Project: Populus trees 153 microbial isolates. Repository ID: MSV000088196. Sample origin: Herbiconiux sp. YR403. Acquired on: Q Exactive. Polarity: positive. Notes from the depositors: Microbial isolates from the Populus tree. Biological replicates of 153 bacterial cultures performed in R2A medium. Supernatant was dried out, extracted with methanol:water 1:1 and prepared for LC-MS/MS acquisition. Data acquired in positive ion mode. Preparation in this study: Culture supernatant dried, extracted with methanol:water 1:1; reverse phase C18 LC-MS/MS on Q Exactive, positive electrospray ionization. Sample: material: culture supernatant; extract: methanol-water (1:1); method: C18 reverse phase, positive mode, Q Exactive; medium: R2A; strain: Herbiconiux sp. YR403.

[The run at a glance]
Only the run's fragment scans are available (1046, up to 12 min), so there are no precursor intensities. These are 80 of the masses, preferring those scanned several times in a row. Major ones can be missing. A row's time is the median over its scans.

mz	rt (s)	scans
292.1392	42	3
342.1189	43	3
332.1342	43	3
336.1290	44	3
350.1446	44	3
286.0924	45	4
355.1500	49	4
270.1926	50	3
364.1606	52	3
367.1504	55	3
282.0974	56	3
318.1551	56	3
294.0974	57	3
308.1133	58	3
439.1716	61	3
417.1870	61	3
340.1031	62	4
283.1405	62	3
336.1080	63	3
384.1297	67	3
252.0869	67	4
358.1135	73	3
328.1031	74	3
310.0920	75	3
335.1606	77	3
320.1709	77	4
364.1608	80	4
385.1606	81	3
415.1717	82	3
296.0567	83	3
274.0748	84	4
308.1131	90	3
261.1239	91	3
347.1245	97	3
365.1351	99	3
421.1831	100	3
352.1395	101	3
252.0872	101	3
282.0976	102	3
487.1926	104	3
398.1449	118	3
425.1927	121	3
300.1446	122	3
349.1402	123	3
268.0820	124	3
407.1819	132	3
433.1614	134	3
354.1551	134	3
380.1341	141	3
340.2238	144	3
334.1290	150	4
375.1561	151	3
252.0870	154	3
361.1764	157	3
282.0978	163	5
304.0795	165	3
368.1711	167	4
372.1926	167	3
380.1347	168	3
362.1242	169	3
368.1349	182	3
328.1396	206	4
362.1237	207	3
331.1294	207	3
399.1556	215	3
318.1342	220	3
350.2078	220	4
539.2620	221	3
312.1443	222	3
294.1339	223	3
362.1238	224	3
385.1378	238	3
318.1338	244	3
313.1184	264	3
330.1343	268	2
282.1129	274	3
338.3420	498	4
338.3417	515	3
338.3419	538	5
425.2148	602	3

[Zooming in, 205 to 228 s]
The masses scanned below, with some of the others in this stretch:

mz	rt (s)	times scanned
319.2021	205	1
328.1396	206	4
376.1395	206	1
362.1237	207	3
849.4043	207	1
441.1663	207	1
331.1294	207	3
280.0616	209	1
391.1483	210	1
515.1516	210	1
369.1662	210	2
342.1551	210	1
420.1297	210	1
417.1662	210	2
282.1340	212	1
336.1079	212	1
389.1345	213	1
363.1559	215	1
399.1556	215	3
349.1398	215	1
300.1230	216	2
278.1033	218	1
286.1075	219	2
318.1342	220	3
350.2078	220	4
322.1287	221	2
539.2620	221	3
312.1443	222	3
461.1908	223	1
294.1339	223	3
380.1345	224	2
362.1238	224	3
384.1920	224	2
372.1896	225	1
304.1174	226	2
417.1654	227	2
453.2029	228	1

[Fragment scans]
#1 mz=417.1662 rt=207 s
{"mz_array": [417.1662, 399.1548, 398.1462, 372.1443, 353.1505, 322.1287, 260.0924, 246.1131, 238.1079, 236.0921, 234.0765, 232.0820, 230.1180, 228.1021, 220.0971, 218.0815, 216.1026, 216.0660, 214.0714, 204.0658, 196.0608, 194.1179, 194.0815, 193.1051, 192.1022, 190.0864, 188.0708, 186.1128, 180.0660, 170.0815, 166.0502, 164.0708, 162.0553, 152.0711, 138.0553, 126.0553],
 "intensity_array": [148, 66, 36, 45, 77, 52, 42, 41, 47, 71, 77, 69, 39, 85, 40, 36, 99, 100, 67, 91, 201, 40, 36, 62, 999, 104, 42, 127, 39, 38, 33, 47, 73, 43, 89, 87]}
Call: [M+H]+ of C21H24N2O7; best candidate, uncertain: COc1cc2c(cc1OC)C(c1cc(OC)c(OC)cc1[N+](=O)[O-])N(C(C)=O)CC2.
Structure candidates for C21H24N2O7 [M+H]+, most likely first:
  COc1cc2c(cc1OC)C(c1cc(OC)c(OC)cc1[N+](=O)[O-])N(C(C)=O)CC2, p=0.51
  COc1cc(NC(=O)C2CC(c3cccc(OC)c3OC)=NO2)cc(OC)c1OC, p=0.06
  COc1ccc(NC(=O)C2CC(c3cc(OC)c(OC)c(OC)c3)=NO2)cc1OC, p=0.04
  something else, p=0.39
Peak formulas, by exact mass:
  138.0553: C7H8NO2+
  152.0711: C8H10NO2+
  162.0553: C9H8NO2+
  164.0708: C9H10NO2+
  186.1128: C9H16NO3+
  188.0708: C11H10NO2+
  190.0864: C11H12NO2+
  192.1022: C11H14NO2+
  196.0608: C9H10NO4+
  204.0658: C11H10NO3+
  214.0714: C9H12NO5+
  216.0660: C12H10NO3+
  216.1026: C13H14NO2+
  220.0971: C12H14NO3+
  228.1021: C14H14NO2+
  232.0820: C9H14NO6+
  234.0765: C12H12NO4+
  236.0921: C12H14NO4+
  238.1079: C12H16NO4+
  246.1131: C14H16NO3+
  260.0924: C14H14NO4+
  322.1287: C16H20NO6+ (loss of C5H5NO)
  353.1505: C20H21N2O4+ (loss of CH2O2 + H2O)
  372.1443: C20H22NO6+ (loss of CH3NO)
  399.1548: C21H23N2O6+ (loss of H2O)
  417.1662: precursor

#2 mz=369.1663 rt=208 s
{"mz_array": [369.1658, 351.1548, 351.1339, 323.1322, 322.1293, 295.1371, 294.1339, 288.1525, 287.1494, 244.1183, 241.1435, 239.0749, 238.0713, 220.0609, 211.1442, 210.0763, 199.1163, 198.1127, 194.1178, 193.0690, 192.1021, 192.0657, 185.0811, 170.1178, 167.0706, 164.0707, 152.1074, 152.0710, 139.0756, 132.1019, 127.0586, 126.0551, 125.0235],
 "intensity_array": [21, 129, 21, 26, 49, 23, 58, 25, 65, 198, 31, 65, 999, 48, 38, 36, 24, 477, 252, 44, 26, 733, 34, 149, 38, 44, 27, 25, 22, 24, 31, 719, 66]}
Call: Ion C17H25N2O7+, likely [M+H]+ of C17H24N2O7; structure open.
Peak formulas, by exact mass:
  125.0235: C6H5O3+
  164.0707: C9H10NO2+
  170.1178: C9H16NO2+
  192.0657: C10H10NO3+
  194.1178: C11H16NO2+
  198.1127: C10H16NO3+
  220.0609: C11H10NO4+
  238.0713: C11H12NO5+
  244.1183: C11H18NO5+
  287.1494: C14H23O6+ (loss of C3H2N2O)
  294.1339: C15H20NO5+ (loss of C2H5NO2)
  322.1293: C16H20NO6+ (loss of CH5NO)
  351.1548: C17H23N2O6+ (loss of H2O)
  369.1658: precursor

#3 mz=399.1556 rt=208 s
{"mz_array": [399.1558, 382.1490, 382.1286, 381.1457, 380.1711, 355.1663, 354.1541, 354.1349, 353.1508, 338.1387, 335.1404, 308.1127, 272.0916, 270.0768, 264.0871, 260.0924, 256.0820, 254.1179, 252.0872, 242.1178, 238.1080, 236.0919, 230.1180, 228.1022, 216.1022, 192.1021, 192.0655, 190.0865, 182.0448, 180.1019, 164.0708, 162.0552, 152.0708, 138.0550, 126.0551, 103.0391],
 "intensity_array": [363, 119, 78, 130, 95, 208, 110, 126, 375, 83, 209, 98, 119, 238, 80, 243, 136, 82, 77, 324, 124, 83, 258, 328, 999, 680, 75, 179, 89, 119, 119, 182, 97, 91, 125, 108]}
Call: Elutes with scan 1, and the two masses fit one molecule, C21H24N2O7, as [M+H]+ there and [M+H-H2O]+ here. The ion is then C21H23N2O6+.
Peak formulas, by exact mass:
  103.0391: C4H7O3+
  138.0550: C7H8NO2+
  152.0708: C8H10NO2+
  162.0552: C9H8NO2+
  164.0708: C9H10NO2+
  180.1019: C10H14NO2+
  182.0448: C8H8NO4+
  190.0865: C11H12NO2+
  192.0655: C10H10NO3+
  192.1021: C11H14NO2+
  216.1022: C13H14NO2+
  228.1022: C14H14NO2+
  230.1180: C14H16NO2+
  236.0919: C12H14NO4+
  238.1080: C12H16NO4+
  242.1178: C15H16NO2+
  252.0872: C12H14NO5+
  254.1179: C16H16NO2+
  256.0820: C11H14NO6+
  260.0924: C14H14NO4+
  264.0871: C13H14NO5+
  270.0768: C15H12NO4+
  272.0916: C15H14NO4+
  308.1127: C15H18NO6+ (loss of C6H5N)
  335.1404: C20H19N2O3+ (loss of CH2O2 + H2O)
  338.1387: C20H20NO4+ (loss of CH3NO2)
  353.1508: C20H21N2O4+ (loss of CH2O2)
  354.1349: C20H20NO5+ (loss of CH3NO)
  355.1663: C20H23N2O4+ (loss of CO2)
  381.1457: C21H21N2O5+ (loss of H2O)
  382.1286: C21H20NO6+ (loss of NH3)
  399.1558: precursor

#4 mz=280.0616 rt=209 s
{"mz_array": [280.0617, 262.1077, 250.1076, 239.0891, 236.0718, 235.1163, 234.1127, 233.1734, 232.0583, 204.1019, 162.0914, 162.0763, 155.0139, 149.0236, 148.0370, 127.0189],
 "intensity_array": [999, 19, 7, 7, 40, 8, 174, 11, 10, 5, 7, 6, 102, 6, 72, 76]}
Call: Ion C11H15NNaO4S+, likely [M+Na]+ of C11H15NO4S; structure open.
Peak formulas, by exact mass:
  148.0370: C6H7NNaO2+
  155.0139: C5H8NaO2S+
  162.0914: C10H12NO+
  232.0583: C10H11NNaO4+ (loss of CH4S)
  236.0718: C10H15NNaO2S+ (loss of CO2)
  280.0617: precursor

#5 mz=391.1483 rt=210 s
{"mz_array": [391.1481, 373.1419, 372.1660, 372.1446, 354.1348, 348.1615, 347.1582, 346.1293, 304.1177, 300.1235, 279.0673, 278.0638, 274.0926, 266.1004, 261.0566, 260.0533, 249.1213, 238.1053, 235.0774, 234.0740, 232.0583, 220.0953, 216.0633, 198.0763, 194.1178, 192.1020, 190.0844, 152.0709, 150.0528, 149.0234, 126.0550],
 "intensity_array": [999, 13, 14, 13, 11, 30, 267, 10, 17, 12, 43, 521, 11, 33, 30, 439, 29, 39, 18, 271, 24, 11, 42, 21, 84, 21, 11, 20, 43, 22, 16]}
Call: Elutes with scan 2, and together they fit one molecule, C17H24N2O7, as [M+H]+ there and [M+Na]+ here. So this ion is probably C17H24N2NaO7+.
Peak formulas, by exact mass:
  149.0234: C8H5O3+
  150.0528: C6H9NNaO2+
  194.1178: C11H16NO2+
  216.0633: C10H11NNaO3+
  232.0583: C10H11NNaO4+
  234.0740: C10H13NNaO4+
  238.1053: C10H17NNaO4+
  249.1213: C11H18N2NaO3+
  260.0533: C11H11NNaO5+
  266.1004: C11H17NNaO5+
  278.0638: C11H13NNaO6+
  347.1582: C16H24N2NaO5+ (loss of CO2)
  391.1481: precursor

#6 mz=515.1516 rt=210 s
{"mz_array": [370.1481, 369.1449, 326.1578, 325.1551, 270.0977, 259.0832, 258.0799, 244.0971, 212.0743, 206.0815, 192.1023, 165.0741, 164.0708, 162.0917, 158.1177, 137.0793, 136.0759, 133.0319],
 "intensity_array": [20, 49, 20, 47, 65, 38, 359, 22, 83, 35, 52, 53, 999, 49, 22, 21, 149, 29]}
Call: Appears at about the same time as scan 4, and the two masses fit one molecule, C11H15NO4S, as [M+Na]+ there and [2M+H]+ here. Without that clue: Ion formula probably C25H28ClN4O4S+.
Peak formulas, by exact mass:
  136.0759: C8H10NO+
  162.0917: C10H12NO+
  164.0708: C9H10NO2+
  192.1023: C11H14NO2+
  212.0743: C10H14NO2S+
  325.1551: C19H21N2O3+
  369.1449: C23H26ClS+

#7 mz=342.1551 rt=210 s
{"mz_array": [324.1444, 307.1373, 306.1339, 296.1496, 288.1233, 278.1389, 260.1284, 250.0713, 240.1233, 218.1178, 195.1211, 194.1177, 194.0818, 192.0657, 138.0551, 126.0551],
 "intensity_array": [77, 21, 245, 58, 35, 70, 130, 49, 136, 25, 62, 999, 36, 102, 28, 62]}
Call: Ion C16H24NO7+, likely [M+H]+ of C16H23NO7; structure open.
Peak formulas, by exact mass:
  192.0657: C10H10NO3+
  194.1177: C11H16NO2+
  240.1233: C12H18NO4+
  260.1284: C15H18NO3+
  278.1389: C15H20NO4+ (loss of CH2O2 + H2O)
  296.1496: C15H22NO5+ (loss of CH2O2)
  306.1339: C16H20NO5+ (loss of 2 H2O)
  324.1444: C16H22NO6+ (loss of H2O)

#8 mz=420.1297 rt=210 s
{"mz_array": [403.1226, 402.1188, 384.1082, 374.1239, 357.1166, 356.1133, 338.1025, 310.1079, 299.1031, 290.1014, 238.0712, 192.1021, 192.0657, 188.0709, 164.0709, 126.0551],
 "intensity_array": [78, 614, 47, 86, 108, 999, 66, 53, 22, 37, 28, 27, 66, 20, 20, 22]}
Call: Ion C20H22NO9+, likely [M+H]+ of C20H21NO9; structure open.
Peak formulas, by exact mass:
  192.0657: C10H10NO3+
  310.1079: C18H16NO4+
  338.1025: C19H16NO5+
  356.1133: C19H18NO6+ (loss of CH2O2 + H2O)
  374.1239: C19H20NO7+ (loss of CH2O2)
  384.1082: C20H18NO7+ (loss of 2 H2O)
  402.1188: C20H20NO8+ (loss of H2O)

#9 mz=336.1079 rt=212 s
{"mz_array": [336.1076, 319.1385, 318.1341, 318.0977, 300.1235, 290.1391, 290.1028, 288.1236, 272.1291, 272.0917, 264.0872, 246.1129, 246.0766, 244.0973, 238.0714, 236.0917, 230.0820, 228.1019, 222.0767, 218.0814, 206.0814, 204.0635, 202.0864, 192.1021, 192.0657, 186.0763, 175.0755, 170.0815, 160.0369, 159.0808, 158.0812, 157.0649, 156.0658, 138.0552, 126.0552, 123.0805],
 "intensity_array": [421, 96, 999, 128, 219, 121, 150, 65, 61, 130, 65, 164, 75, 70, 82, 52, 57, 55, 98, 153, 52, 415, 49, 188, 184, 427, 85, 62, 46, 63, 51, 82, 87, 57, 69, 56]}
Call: Ion C16H18NO7+, likely [M+H]+ of C16H17NO7; structure open. Class: Carboxylic acids and derivatives. This scan alone may not settle the call.
Peak formulas, by exact mass:
  123.0805: C8H11O+
  138.0552: C7H8NO2+
  156.0658: C7H10NO3+
  157.0649: C11H9O+
  158.0812: C7H12NO3+
  159.0808: C11H11O+
  170.0815: C8H12NO3+
  175.0755: C11H11O2+
  186.0763: C8H12NO4+
  192.0657: C10H10NO3+
  192.1021: C11H14NO2+
  202.0864: C12H12NO2+
  206.0814: C11H12NO3+
  218.0814: C12H12NO3+
  222.0767: C11H12NO4+
  228.1019: C14H14NO2+
  230.0820: C13H12NO3+
  236.0917: C12H14NO4+
  238.0714: C11H12NO5+ (loss of C5H6O2)
  244.0973: C14H14NO3+ (loss of C2H4O4)
  246.0766: C13H12NO4+ (loss of C3H6O3)
  246.1129: C14H16NO3+ (loss of C2H2O4)
  264.0872: C13H14NO5+ (loss of C3H4O2)
  272.0917: C15H14NO4+ (loss of CH2O2 + H2O)
  290.1028: C15H16NO5+ (loss of CH2O2)
  318.0977: C16H16NO6+ (loss of H2O)
  336.1076: precursor

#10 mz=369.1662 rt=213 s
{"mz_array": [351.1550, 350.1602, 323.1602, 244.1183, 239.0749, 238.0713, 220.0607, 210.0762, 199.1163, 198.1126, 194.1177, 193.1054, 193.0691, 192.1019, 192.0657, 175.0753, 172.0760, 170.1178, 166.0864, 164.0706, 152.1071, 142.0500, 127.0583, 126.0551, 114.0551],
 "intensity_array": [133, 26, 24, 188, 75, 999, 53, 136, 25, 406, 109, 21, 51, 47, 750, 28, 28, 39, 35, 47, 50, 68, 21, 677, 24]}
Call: Ion C17H25N2O7+, likely [M+H]+ of C17H24N2O7; structure open.
Peak formulas, by exact mass:
  142.0500: C6H8NO3+
  152.1071: C9H14NO+
  164.0706: C9H10NO2+
  192.0657: C10H10NO3+
  192.1019: C11H14NO2+
  194.1177: C11H16NO2+
  198.1126: C10H16NO3+
  210.0762: C10H12NO4+
  220.0607: C11H10NO4+
  238.0713: C11H12NO5+
  244.1183: C11H18NO5+
  351.1550: C17H23N2O6+ (loss of H2O)

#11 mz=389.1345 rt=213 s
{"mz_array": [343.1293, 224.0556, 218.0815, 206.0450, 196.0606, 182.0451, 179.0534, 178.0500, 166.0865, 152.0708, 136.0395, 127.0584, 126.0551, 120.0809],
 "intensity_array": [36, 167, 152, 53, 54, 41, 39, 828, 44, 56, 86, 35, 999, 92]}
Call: Ion C19H21N2O7+, likely [M+H]+ of C19H20N2O7; structure open.
Peak formulas, by exact mass:
  120.0809: C8H10N+
  136.0395: C7H6NO2+
  152.0708: C8H10NO2+
  166.0865: C9H12NO2+
  178.0500: C9H8NO3+
  182.0451: C8H8NO4+
  196.0606: C9H10NO4+
  206.0450: C10H8NO4+
  218.0815: C12H12NO3+
  224.0556: C10H10NO5+

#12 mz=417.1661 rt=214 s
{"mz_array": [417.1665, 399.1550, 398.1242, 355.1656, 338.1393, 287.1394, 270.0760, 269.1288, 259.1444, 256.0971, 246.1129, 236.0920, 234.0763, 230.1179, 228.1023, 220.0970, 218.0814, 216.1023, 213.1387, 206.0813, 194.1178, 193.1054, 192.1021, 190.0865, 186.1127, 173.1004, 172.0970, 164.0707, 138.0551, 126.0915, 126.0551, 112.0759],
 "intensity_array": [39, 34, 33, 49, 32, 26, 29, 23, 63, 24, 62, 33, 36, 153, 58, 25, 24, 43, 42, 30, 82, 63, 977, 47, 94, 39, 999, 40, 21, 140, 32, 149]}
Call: Ion formula probably C21H25N2O7+.
Structure candidates for C21H24N2O7 [M+H]+, most likely first:
  COc1cc2c(cc1OC)C(c1cc(OC)c(OC)cc1[N+](=O)[O-])N(C(C)=O)CC2, p=0.35
  something else, p=0.65
Peak formulas, by exact mass:
  112.0759: C6H10NO+
  126.0915: C7H12NO+
  172.0970: C8H14NO3+
  186.1127: C9H16NO3+
  190.0865: C11H12NO2+
  192.1021: C11H14NO2+
  194.1178: C11H16NO2+
  213.1387: C14H17N2+
  216.1023: C13H14NO2+
  228.1023: C14H14NO2+
  230.1179: C14H16NO2+
  246.1129: C14H16NO3+
  259.1444: C15H19N2O2+
  355.1656: C20H23N2O4+ (loss of CH2O3)
  417.1665: precursor

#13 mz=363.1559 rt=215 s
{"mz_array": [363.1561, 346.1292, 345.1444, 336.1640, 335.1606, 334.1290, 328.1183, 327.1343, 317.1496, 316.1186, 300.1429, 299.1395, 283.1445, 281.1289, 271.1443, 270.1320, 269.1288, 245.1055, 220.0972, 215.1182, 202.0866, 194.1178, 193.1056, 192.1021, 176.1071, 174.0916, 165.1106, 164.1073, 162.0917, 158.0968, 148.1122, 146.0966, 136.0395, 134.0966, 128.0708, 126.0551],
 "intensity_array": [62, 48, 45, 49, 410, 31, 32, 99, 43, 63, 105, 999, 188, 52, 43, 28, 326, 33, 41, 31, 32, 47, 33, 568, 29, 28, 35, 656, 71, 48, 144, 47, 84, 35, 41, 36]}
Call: Ion formula probably C18H23N2O6+.
Peak formulas, by exact mass:
  128.0708: C6H10NO2+
  136.0395: C7H6NO2+
  146.0966: C10H12N+
  148.1122: C10H14N+
  158.0968: C11H12N+
  162.0917: C10H12NO+
  164.1073: C10H14NO+
  192.1021: C11H14NO2+
  194.1178: C11H16NO2+
  220.0972: C12H14NO3+
  269.1288: C16H17N2O2+ (loss of C2H6O4)
  271.1443: C16H19N2O2+ (loss of C2H4O4)
  281.1289: C17H17N2O2+
  283.1445: C17H19N2O2+ (loss of CH4O4)
  299.1395: C17H19N2O3+ (loss of CH2O2 + H2O)
  316.1186: C17H18NO5+ (loss of CH5NO)
  317.1496: C17H21N2O4+ (loss of CH2O2)
  327.1343: C18H19N2O4+ (loss of 2 H2O)
  335.1606: C17H23N2O5+ (loss of CO)
  345.1444: C18H21N2O5+ (loss of H2O)
  346.1292: C18H20NO6+ (loss of NH3)
  363.1561: precursor

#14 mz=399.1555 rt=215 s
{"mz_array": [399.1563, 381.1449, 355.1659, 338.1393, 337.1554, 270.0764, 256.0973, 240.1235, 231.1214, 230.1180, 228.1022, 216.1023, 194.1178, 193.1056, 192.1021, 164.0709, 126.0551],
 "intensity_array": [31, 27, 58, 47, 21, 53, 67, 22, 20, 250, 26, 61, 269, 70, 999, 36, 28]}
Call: Comes out with scan 1, and together they fit one molecule, C21H24N2O7, as [M+H]+ there and [M+H-H2O]+ here. The ion is then C21H23N2O6+.
Structure candidates for C21H22N2O6 [M+H]+, most likely first:
  COc1cc2c(cc1OC)CN(C(=O)Cc1ccccc1C(=O)O)C(C(N)=O)C2, p=0.19
  something else, p=0.81
Peak formulas, by exact mass:
  192.1021: C11H14NO2+
  194.1178: C11H16NO2+
  216.1023: C13H14NO2+
  230.1180: C14H16NO2+
  256.0973: C15H14NO3+
  270.0764: C15H12NO4+
  338.1393: C20H20NO4+ (loss of CH3NO2)
  355.1659: C20H23N2O4+ (loss of CO2)
  399.1563: precursor

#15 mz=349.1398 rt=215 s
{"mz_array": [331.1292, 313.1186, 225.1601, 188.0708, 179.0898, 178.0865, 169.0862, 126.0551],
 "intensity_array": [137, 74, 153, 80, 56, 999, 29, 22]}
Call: Ion formula probably C17H21N2O6+.
Structure candidates for C17H20N2O6 [M+H]+, most likely first:
  CC(C(=CC(=O)O)C(=O)O)C(N)N1CCc2ccc3c(c21)OCCO3, p=0.17
  something else, p=0.83
Peak formulas, by exact mass:
  178.0865: C10H12NO2+
  188.0708: C11H10NO2+
  313.1186: C17H17N2O4+ (loss of 2 H2O)
  331.1292: C17H19N2O5+ (loss of H2O)

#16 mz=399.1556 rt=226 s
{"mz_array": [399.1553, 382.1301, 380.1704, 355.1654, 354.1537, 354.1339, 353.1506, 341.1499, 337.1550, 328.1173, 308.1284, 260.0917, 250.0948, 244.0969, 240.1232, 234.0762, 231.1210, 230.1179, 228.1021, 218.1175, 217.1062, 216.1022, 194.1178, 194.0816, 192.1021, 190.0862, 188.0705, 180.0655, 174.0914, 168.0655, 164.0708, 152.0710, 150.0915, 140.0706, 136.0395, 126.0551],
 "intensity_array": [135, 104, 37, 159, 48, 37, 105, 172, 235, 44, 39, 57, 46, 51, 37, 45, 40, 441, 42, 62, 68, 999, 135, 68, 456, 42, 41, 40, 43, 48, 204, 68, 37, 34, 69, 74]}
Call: This mass peaks at the same time as that of scan 1, and together they fit one molecule, C21H24N2O7, as [M+H]+ there and [M+H-H2O]+ here. The ion is then C21H23N2O6+.
Peak formulas, by exact mass:
  136.0395: C7H6NO2+
  152.0710: C8H10NO2+
  164.0708: C9H10NO2+
  168.0655: C8H10NO3+
  174.0914: C11H12NO+
  180.0655: C9H10NO3+
  188.0705: C11H10NO2+
  190.0862: C11H12NO2+
  192.1021: C11H14NO2+
  194.0816: C10H12NO3+
  194.1178: C11H16NO2+
  216.1022: C13H14NO2+
  218.1175: C13H16NO2+
  228.1021: C14H14NO2+
  230.1179: C14H16NO2+
  234.0762: C12H12NO4+
  244.0969: C14H14NO3+
  260.0917: C14H14NO4+
  328.1173: C18H18NO5+ (loss of C3H5NO)
  337.1550: C20H21N2O3+ (loss of CH2O3)
  341.1499: C19H21N2O4+ (loss of C2H2O2)
  353.1506: C20H21N2O4+ (loss of CH2O2)
  355.1654: C20H23N2O4+ (loss of CO2)
  382.1301: C21H20NO6+ (loss of NH3)
  399.1553: precursor

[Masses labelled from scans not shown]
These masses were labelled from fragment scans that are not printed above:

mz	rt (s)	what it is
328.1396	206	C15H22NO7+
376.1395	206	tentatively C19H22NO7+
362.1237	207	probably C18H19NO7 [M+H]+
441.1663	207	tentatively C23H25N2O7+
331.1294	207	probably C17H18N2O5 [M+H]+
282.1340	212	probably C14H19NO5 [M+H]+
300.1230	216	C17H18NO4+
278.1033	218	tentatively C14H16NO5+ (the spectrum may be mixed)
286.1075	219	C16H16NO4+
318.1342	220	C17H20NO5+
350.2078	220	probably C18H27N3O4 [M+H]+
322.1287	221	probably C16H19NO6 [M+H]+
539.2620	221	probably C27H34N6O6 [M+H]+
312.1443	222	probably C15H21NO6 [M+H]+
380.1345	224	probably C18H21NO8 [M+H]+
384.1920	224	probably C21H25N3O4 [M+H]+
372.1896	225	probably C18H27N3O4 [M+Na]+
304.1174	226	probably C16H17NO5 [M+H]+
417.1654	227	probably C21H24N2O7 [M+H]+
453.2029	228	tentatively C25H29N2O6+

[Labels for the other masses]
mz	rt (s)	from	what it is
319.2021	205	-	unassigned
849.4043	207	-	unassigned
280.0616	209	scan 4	probably C11H15NO4S [M+Na]+
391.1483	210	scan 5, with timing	probably [M+Na]+ of the molecule that gives 369.1662 (C17H24N2O7)
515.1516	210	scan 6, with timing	tentatively C25H28ClN4O4S+, though it may just be [2M+H]+ of the molecule that gives 280.0616 (C11H15NO4S)
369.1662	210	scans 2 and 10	probably C17H24N2O7 [M+H]+
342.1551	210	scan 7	probably C16H23NO7 [M+H]+
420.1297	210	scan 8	probably C20H21NO9 [M+H]+
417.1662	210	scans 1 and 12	tentatively COc1cc2c(cc1OC)C(c1cc(OC)c(OC)cc1[N+](=O)[O-])N(C(C)=O)CC2, C21H24N2O7 [M+H]+
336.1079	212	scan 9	probably C16H17NO7 [M+H]+
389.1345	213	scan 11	probably C19H20N2O7 [M+H]+
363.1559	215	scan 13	tentatively C18H23N2O6+
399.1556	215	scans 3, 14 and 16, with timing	probably [M+H-H2O]+ of the molecule that gives 417.1662 (C21H24N2O7)
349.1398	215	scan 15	tentatively C17H21N2O6+
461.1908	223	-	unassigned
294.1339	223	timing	probably [M+H-H2O]+ of the molecule that gives 312.1443 (C15H21NO6)
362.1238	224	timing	probably [M+H-H2O]+ of the molecule that gives 380.1345 (C18H21NO8)

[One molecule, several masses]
- At 210 s, 2 masses probably come from one molecule, C17H24N2O7: 369.1662 [M+H]+ and 391.1483 [M+Na]+.
- At 210 s, 2 masses probably come from one molecule, tentatively COc1cc2c(cc1OC)C(c1cc(OC)c(OC)cc1[N+](=O)[O-])N(C(C)=O)CC2 (C21H24N2O7): 417.1662 [M+H]+ and 399.1556 [M+H-H2O]+.
- At 222 s, 2 masses probably come from one molecule, C15H21NO6: 312.1443 [M+H]+ and 294.1339 [M+H-H2O]+.
- At 224 s, 2 masses probably come from one molecule, C18H21NO8: 380.1345 [M+H]+ and 362.1238 [M+H-H2O]+.